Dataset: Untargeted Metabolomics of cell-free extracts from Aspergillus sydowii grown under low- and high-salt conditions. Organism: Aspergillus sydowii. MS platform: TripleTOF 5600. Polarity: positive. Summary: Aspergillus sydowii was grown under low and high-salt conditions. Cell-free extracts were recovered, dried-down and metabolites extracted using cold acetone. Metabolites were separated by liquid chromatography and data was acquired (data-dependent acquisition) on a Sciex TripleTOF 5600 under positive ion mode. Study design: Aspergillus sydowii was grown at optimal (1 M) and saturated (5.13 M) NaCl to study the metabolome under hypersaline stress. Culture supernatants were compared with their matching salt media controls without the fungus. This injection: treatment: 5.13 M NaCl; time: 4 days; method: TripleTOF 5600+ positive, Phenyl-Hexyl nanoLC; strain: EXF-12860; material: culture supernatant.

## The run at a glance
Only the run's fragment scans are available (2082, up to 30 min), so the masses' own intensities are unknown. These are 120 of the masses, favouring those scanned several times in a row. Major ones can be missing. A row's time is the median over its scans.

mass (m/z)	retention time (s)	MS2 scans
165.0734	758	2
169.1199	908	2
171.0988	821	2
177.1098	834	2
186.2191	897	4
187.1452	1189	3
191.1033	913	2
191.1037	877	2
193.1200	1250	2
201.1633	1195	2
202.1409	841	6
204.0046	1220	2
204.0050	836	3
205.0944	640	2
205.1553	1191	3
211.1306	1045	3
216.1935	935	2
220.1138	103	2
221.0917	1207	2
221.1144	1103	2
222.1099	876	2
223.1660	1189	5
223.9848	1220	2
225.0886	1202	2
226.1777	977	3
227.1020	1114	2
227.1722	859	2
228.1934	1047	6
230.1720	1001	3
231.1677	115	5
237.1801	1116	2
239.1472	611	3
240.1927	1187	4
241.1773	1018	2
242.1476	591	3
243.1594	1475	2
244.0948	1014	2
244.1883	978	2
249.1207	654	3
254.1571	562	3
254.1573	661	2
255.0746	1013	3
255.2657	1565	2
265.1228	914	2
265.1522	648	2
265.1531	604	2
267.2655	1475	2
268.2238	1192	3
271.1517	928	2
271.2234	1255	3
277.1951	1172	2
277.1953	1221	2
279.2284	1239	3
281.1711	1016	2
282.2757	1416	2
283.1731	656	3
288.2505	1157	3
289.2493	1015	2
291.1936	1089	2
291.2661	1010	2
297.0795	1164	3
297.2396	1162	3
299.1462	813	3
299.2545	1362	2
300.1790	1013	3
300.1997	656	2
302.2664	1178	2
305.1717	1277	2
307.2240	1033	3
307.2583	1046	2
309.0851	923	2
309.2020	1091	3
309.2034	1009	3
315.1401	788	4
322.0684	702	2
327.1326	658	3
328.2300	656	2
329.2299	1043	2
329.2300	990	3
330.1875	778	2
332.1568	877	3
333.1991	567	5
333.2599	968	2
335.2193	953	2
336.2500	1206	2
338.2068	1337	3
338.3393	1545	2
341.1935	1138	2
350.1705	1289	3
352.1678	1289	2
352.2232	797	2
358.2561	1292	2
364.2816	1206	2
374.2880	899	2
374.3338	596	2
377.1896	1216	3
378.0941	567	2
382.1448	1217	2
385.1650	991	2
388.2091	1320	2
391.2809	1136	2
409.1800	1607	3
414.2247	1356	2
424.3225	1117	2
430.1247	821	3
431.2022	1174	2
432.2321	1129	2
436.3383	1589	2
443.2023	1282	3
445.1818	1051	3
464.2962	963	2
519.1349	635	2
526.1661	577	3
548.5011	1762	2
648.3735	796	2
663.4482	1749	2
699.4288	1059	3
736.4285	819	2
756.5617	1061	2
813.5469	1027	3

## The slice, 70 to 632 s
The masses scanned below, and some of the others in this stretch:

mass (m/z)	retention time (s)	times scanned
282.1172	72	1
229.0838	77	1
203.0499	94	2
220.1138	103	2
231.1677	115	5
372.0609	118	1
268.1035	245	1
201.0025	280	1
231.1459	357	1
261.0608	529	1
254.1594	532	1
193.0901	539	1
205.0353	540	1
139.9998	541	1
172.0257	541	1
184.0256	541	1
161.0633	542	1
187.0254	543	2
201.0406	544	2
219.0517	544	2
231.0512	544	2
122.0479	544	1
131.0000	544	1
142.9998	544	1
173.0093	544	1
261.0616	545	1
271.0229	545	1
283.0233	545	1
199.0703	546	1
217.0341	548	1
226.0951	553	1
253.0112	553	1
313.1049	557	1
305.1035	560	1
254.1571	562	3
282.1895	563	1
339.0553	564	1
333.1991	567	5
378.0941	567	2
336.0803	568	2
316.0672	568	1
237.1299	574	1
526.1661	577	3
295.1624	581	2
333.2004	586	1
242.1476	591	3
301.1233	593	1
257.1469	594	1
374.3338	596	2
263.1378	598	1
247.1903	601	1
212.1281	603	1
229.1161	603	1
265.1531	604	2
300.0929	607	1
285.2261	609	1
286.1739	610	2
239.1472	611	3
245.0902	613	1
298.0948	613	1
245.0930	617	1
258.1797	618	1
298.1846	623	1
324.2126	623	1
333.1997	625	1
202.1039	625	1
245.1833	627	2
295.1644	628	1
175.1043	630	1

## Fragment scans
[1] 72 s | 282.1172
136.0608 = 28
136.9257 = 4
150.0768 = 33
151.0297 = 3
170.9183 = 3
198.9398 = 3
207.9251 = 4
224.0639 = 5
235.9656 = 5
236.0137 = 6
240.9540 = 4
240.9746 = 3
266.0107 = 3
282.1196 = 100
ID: Tentative composition C11H16N5O4+. Estimated probability 0.86.
Peaks: 150.0768: C6H8N5+; 282.1196: C11H16N5O4+ precursor

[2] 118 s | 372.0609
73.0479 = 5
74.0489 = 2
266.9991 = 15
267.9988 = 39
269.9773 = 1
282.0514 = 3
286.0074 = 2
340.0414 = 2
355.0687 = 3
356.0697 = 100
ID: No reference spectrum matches. Ranked ion formulas (unconfirmed): C17H14N3O5S+ 0.10.

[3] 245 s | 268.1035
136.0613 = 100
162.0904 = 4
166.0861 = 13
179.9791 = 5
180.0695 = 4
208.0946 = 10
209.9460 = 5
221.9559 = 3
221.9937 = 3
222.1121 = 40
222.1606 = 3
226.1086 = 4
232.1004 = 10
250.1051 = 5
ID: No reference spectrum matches. No confident formula.

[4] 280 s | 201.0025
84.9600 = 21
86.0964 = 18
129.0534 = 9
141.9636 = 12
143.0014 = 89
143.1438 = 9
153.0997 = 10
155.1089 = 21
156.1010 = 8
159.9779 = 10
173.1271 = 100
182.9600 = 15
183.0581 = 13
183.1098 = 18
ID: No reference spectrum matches. No confident formula.

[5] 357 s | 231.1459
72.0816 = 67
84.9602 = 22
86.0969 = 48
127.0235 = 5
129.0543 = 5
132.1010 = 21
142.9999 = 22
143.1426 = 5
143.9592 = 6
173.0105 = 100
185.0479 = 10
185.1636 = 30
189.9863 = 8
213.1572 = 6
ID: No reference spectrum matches. No confident formula. Low-mass fragments fit 86.0969 C5H12N+, 72.0816 C4H10N+. Commonly read as 86.0969 (leucine or isoleucine immonium), though other structures fit.

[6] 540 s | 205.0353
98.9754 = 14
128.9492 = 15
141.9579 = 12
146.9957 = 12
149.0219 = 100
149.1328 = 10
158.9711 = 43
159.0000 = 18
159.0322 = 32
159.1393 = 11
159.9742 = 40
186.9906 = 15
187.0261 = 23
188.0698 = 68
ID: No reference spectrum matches. No confident formula. Mass differences fit H2O to 187.0261, CH2O2 to 159.0322.

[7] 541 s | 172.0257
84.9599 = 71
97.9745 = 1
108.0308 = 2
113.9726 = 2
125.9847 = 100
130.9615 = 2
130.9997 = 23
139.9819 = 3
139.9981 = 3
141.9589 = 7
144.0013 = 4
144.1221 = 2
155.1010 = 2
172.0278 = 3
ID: Reads as inorganic or metal-containing ion. Estimated probability 0.80.

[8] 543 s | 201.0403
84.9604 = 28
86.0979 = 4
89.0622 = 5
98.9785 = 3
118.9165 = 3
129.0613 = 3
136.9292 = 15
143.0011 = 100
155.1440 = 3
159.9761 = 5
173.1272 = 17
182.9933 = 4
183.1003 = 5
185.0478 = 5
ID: Reads as metal adduct ion. Estimated probability 0.54.

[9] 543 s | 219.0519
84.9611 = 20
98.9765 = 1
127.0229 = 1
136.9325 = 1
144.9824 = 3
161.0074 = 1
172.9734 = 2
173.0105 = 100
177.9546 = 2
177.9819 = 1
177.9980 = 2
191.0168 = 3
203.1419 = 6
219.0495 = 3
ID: Likely iron adduct ion: FeC5H15N4O2+. Estimated probability 0.66.

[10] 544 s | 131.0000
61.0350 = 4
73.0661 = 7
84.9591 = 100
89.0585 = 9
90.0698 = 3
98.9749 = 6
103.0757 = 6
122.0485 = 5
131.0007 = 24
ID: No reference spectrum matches. No confident formula. Mass differences fit C2H6O to 84.9591.

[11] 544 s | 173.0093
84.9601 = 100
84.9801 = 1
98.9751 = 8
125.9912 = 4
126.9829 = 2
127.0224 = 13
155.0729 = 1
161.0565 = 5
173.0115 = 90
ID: Reads as inorganic or metal-containing ion. Estimated probability 0.80.

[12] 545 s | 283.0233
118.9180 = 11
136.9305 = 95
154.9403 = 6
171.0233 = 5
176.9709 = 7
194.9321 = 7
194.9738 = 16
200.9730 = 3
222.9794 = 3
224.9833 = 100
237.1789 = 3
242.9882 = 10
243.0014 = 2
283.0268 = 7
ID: Reads as inorganic or metal-containing ion. Estimated probability 0.80.

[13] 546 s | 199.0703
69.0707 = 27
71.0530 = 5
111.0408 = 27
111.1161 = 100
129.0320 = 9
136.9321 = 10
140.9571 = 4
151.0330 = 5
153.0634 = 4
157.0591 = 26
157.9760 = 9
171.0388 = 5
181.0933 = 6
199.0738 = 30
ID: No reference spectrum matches. No confident formula. Low-mass fragments fit 69.0707 C5H9+.

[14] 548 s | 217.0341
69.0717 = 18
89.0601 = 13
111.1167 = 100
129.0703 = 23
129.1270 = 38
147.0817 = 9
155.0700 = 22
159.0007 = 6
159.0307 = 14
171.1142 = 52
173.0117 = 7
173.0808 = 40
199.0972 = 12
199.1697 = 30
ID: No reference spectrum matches. No confident formula. Low-mass fragments fit 129.0703 C10H9+, 89.0601 C4H9O2+.

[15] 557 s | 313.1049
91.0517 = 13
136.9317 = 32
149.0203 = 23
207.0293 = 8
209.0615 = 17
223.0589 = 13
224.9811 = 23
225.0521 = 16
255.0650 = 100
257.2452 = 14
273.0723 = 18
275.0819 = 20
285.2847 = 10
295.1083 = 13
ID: Ion C18H17O5+, likely [M+H]+ of C18H16O5; structure open. Some main peaks are unassigned, so the spectrum may be mixed.

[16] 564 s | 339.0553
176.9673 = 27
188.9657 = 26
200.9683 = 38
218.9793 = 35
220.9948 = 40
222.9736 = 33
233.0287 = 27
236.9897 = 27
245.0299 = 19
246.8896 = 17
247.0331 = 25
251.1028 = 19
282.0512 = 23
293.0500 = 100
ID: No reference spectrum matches. No confident formula.

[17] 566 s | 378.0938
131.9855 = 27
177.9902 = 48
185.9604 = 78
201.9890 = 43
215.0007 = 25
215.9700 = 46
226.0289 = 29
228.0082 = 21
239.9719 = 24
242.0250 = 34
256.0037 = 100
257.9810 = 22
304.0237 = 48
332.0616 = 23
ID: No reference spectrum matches. Ranked ion formulas (unconfirmed): C13H20N3O8S+ 0.12.

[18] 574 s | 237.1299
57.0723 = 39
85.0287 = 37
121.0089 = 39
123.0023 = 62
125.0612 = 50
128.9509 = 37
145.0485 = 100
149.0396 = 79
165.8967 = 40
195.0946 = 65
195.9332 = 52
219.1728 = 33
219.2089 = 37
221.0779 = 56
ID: Tentative composition C10H21O6+. The call may need more than this one scan. Some main peaks are unassigned, so the spectrum may be mixed.

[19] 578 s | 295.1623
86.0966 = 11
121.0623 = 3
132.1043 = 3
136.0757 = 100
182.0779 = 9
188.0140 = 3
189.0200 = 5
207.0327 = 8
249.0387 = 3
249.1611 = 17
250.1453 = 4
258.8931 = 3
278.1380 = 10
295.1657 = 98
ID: [M+H]+ of C15H22N2O4; a weak lead is H-Tyr-Ile-OH, CCC(C)C(NC(=O)C(N)Cc1ccc(O)cc1)C(=O)O or something close to it. Estimated probability 0.58. Likely class: Carboxylic acids and derivatives.
Candidates for C15H22N2O4 [M+H]+, with the chance of each: 0.06 H-Tyr-Leu-OH, CC(C)CC(NC(=O)C(N)Cc1ccc(O)cc1)C(=O)O; 0.06 H-Tyr-Ile-OH, CCC(C)C(NC(=O)C(N)Cc1ccc(O)cc1)C(=O)O; 0.88 none of these
Peaks: 86.0966: C5H12N+; 136.0757: C8H10NO+; 278.1380: C15H20NO4+ loss of NH3; 295.1657: C15H23N2O4+ precursor

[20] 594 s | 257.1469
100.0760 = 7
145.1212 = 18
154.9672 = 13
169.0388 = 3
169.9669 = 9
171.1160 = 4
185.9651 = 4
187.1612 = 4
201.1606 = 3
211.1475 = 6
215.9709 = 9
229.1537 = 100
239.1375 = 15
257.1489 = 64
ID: Ion C12H21N2O4+, likely [M+H]+ of C12H20N2O4; structure open. Estimated probability 0.80.
Candidates for C12H20N2O4 [M+H]+, with the chance of each: 0.11 CC(C)CC1NC(=O)C(C)NC(=O)C(C)OC1=O (in silico); 0.89 none of these
Peaks: 100.0760: C5H10NO+; 145.1212: C8H17O2+; 229.1537: C11H21N2O3+ loss of CO; 239.1375: C12H19N2O3+ loss of H2O; 257.1489: C12H21N2O4+ precursor

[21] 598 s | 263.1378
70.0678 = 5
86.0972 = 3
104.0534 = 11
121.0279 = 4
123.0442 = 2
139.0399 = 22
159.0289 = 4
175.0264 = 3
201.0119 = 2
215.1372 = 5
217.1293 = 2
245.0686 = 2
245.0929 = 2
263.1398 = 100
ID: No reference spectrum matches. No confident formula. Mass differences fit CH4S to 215.1372. Low-mass fragments fit 123.0442 C7H7O2+, 86.0972 C5H12N+. Commonly read as 86.0972 (leucine or isoleucine immonium), though other structures fit.

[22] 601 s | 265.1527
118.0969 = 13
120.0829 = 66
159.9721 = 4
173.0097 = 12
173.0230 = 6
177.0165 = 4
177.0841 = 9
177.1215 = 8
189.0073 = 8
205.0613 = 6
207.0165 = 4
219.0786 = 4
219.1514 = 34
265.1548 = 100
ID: Tentative composition C14H21N2O3+. Some main peaks are unassigned, so the spectrum may be mixed.

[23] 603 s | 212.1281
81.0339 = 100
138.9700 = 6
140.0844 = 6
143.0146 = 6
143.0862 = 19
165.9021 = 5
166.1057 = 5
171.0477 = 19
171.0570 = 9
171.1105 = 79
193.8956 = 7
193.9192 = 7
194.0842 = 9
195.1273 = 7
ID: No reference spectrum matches. No confident formula. Low-mass fragments fit 81.0339 C5H5O+.

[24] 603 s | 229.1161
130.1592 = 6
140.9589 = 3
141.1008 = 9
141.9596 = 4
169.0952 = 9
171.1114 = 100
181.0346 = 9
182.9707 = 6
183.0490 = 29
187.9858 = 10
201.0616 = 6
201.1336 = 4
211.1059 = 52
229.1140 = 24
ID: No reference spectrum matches. Ranked ion formulas (unconfirmed): C10H17N2O4+ 0.85. Top candidate: [M+H]+ of C10H16N2O4. Under C10H17N2O4+: assigned ions: 211.1059 C10H15N2O3+, 171.1114 C8H15N2O2+. Mass differences fit H2O to 211.1059.

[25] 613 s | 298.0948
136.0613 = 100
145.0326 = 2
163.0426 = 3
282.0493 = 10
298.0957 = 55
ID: [M+H]+ of C11H15N5O3S: 5'-methylthioadenosine, CSCC1OC(n2cnc3c(N)ncnc32)C(O)C1O. Estimated probability 0.95. Likely class: 5'-deoxyribonucleosides.
Candidates for C11H15N5O3S [M+H]+, with the chance of each: 0.95 5'-methylthioadenosine, CSCC1OC(n2cnc3c(N)ncnc32)C(O)C1O; 0.05 none of these
Peaks: 136.0613: C5H6N5+ protonated adenine; 298.0957: C11H16N5O3S+ precursor

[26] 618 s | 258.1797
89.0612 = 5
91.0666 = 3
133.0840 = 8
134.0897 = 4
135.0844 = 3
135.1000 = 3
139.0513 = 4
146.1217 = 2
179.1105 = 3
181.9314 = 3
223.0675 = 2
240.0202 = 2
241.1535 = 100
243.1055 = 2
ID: Ion C12H24N3O3+, likely [M+H]+ of C12H23N3O3; structure open. Estimated probability 0.76.
Peaks: 241.1535: C12H21N2O3+ loss of NH3

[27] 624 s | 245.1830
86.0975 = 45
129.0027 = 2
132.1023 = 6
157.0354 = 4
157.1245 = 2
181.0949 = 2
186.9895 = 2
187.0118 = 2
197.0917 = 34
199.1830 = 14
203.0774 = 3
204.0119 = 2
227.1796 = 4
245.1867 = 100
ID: Ion C12H25N2O3+, likely [M+H]+ of C12H24N2O3; structure open.

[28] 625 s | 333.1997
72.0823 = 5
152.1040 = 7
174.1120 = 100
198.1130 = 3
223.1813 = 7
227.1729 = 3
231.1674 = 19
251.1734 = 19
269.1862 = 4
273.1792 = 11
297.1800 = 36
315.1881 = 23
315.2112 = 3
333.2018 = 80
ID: Tentative composition C15H29N2O6+. Estimated probability 0.74.
Peaks: 174.1120: C8H16NO3+; 223.1813: C13H23N2O+; 251.1734: C14H23N2O2+; 273.1792: C13H25N2O4+ loss of C2H4O2; 297.1800: C15H25N2O4+ loss of 2 H2O; 333.2018: C15H29N2O6+ precursor

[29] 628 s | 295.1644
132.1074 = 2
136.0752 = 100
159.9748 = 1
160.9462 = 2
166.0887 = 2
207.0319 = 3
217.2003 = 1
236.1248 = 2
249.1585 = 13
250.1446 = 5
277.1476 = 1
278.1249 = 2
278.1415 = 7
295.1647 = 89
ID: Ion C15H23N2O4+, likely [M+H]+ of C15H22N2O4; structure open. Estimated probability 0.88. Likely class: Carboxylic acids and derivatives.
Candidates for C15H22N2O4 [M+H]+, with the chance of each: 0.16 H-Tyr-Leu-OH, CC(C)CC(NC(=O)C(N)Cc1ccc(O)cc1)C(=O)O; 0.03 H-Tyr-Ile-OH, CCC(C)C(NC(=O)C(N)Cc1ccc(O)cc1)C(=O)O; 0.81 none of these
Peaks: 136.0752: C8H10NO+; 249.1585: C14H21N2O2+ loss of CH2O2; 250.1446: C14H20NO3+ loss of CH3NO; 295.1647: C15H23N2O4+ precursor

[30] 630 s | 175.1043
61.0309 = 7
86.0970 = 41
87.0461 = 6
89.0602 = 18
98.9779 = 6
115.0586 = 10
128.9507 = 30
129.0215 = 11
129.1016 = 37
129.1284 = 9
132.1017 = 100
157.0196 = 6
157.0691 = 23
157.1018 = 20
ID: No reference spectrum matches. No confident formula.

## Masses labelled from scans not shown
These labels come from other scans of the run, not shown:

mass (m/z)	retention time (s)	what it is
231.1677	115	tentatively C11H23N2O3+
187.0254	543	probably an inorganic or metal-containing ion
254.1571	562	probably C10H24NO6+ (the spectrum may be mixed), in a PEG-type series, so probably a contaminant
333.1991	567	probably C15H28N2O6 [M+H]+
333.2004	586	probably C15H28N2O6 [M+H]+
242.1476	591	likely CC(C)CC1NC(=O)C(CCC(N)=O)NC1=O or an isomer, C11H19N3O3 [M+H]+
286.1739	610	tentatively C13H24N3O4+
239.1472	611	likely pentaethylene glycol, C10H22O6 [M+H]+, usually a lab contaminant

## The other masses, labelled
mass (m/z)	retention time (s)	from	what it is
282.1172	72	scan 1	tentatively C11H16N5O4+
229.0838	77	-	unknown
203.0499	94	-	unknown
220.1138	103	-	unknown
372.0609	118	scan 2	unknown
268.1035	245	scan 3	unknown
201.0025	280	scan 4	unknown
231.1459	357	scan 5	unknown
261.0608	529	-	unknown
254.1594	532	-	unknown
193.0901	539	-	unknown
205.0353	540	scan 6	unknown
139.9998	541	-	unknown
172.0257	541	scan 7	probably an inorganic or metal-containing ion
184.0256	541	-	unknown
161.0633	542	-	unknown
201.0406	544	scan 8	probably a metal adduct ion
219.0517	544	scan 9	probably an iron adduct ion
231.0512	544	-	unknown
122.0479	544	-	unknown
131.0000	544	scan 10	unknown
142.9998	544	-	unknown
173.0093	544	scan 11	probably an inorganic or metal-containing ion
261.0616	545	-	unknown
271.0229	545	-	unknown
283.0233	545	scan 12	probably an inorganic or metal-containing ion
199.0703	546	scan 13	unknown
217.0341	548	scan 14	unknown
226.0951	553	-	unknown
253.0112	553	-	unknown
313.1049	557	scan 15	probably C18H16O5 [M+H]+ (the spectrum may be mixed)
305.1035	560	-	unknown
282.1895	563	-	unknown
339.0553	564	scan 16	unknown
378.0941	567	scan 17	unknown
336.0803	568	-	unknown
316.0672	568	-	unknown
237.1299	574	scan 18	tentatively C10H21O6+ (the spectrum may be mixed)
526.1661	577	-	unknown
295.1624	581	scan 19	tentatively H-Tyr-Ile-OH or an isomer, C15H22N2O4 [M+H]+
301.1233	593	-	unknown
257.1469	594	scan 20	probably C12H20N2O4 [M+H]+
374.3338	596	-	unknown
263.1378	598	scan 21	unknown
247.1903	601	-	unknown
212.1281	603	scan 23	unknown
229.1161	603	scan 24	unknown
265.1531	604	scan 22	tentatively C14H21N2O3+ (the spectrum may be mixed)
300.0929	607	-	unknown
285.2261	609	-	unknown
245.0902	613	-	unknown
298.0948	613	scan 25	5'-methylthioadenosine, C11H15N5O3S [M+H]+
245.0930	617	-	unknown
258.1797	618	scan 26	probably C12H23N3O3 [M+H]+
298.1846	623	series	probably a PEG-type polymer or detergent, in a series with steps of C2H4O
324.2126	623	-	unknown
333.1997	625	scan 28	tentatively C15H29N2O6+
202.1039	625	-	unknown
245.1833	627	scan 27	probably C12H24N2O3 [M+H]+
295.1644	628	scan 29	probably C15H22N2O4 [M+H]+
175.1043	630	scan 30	unknown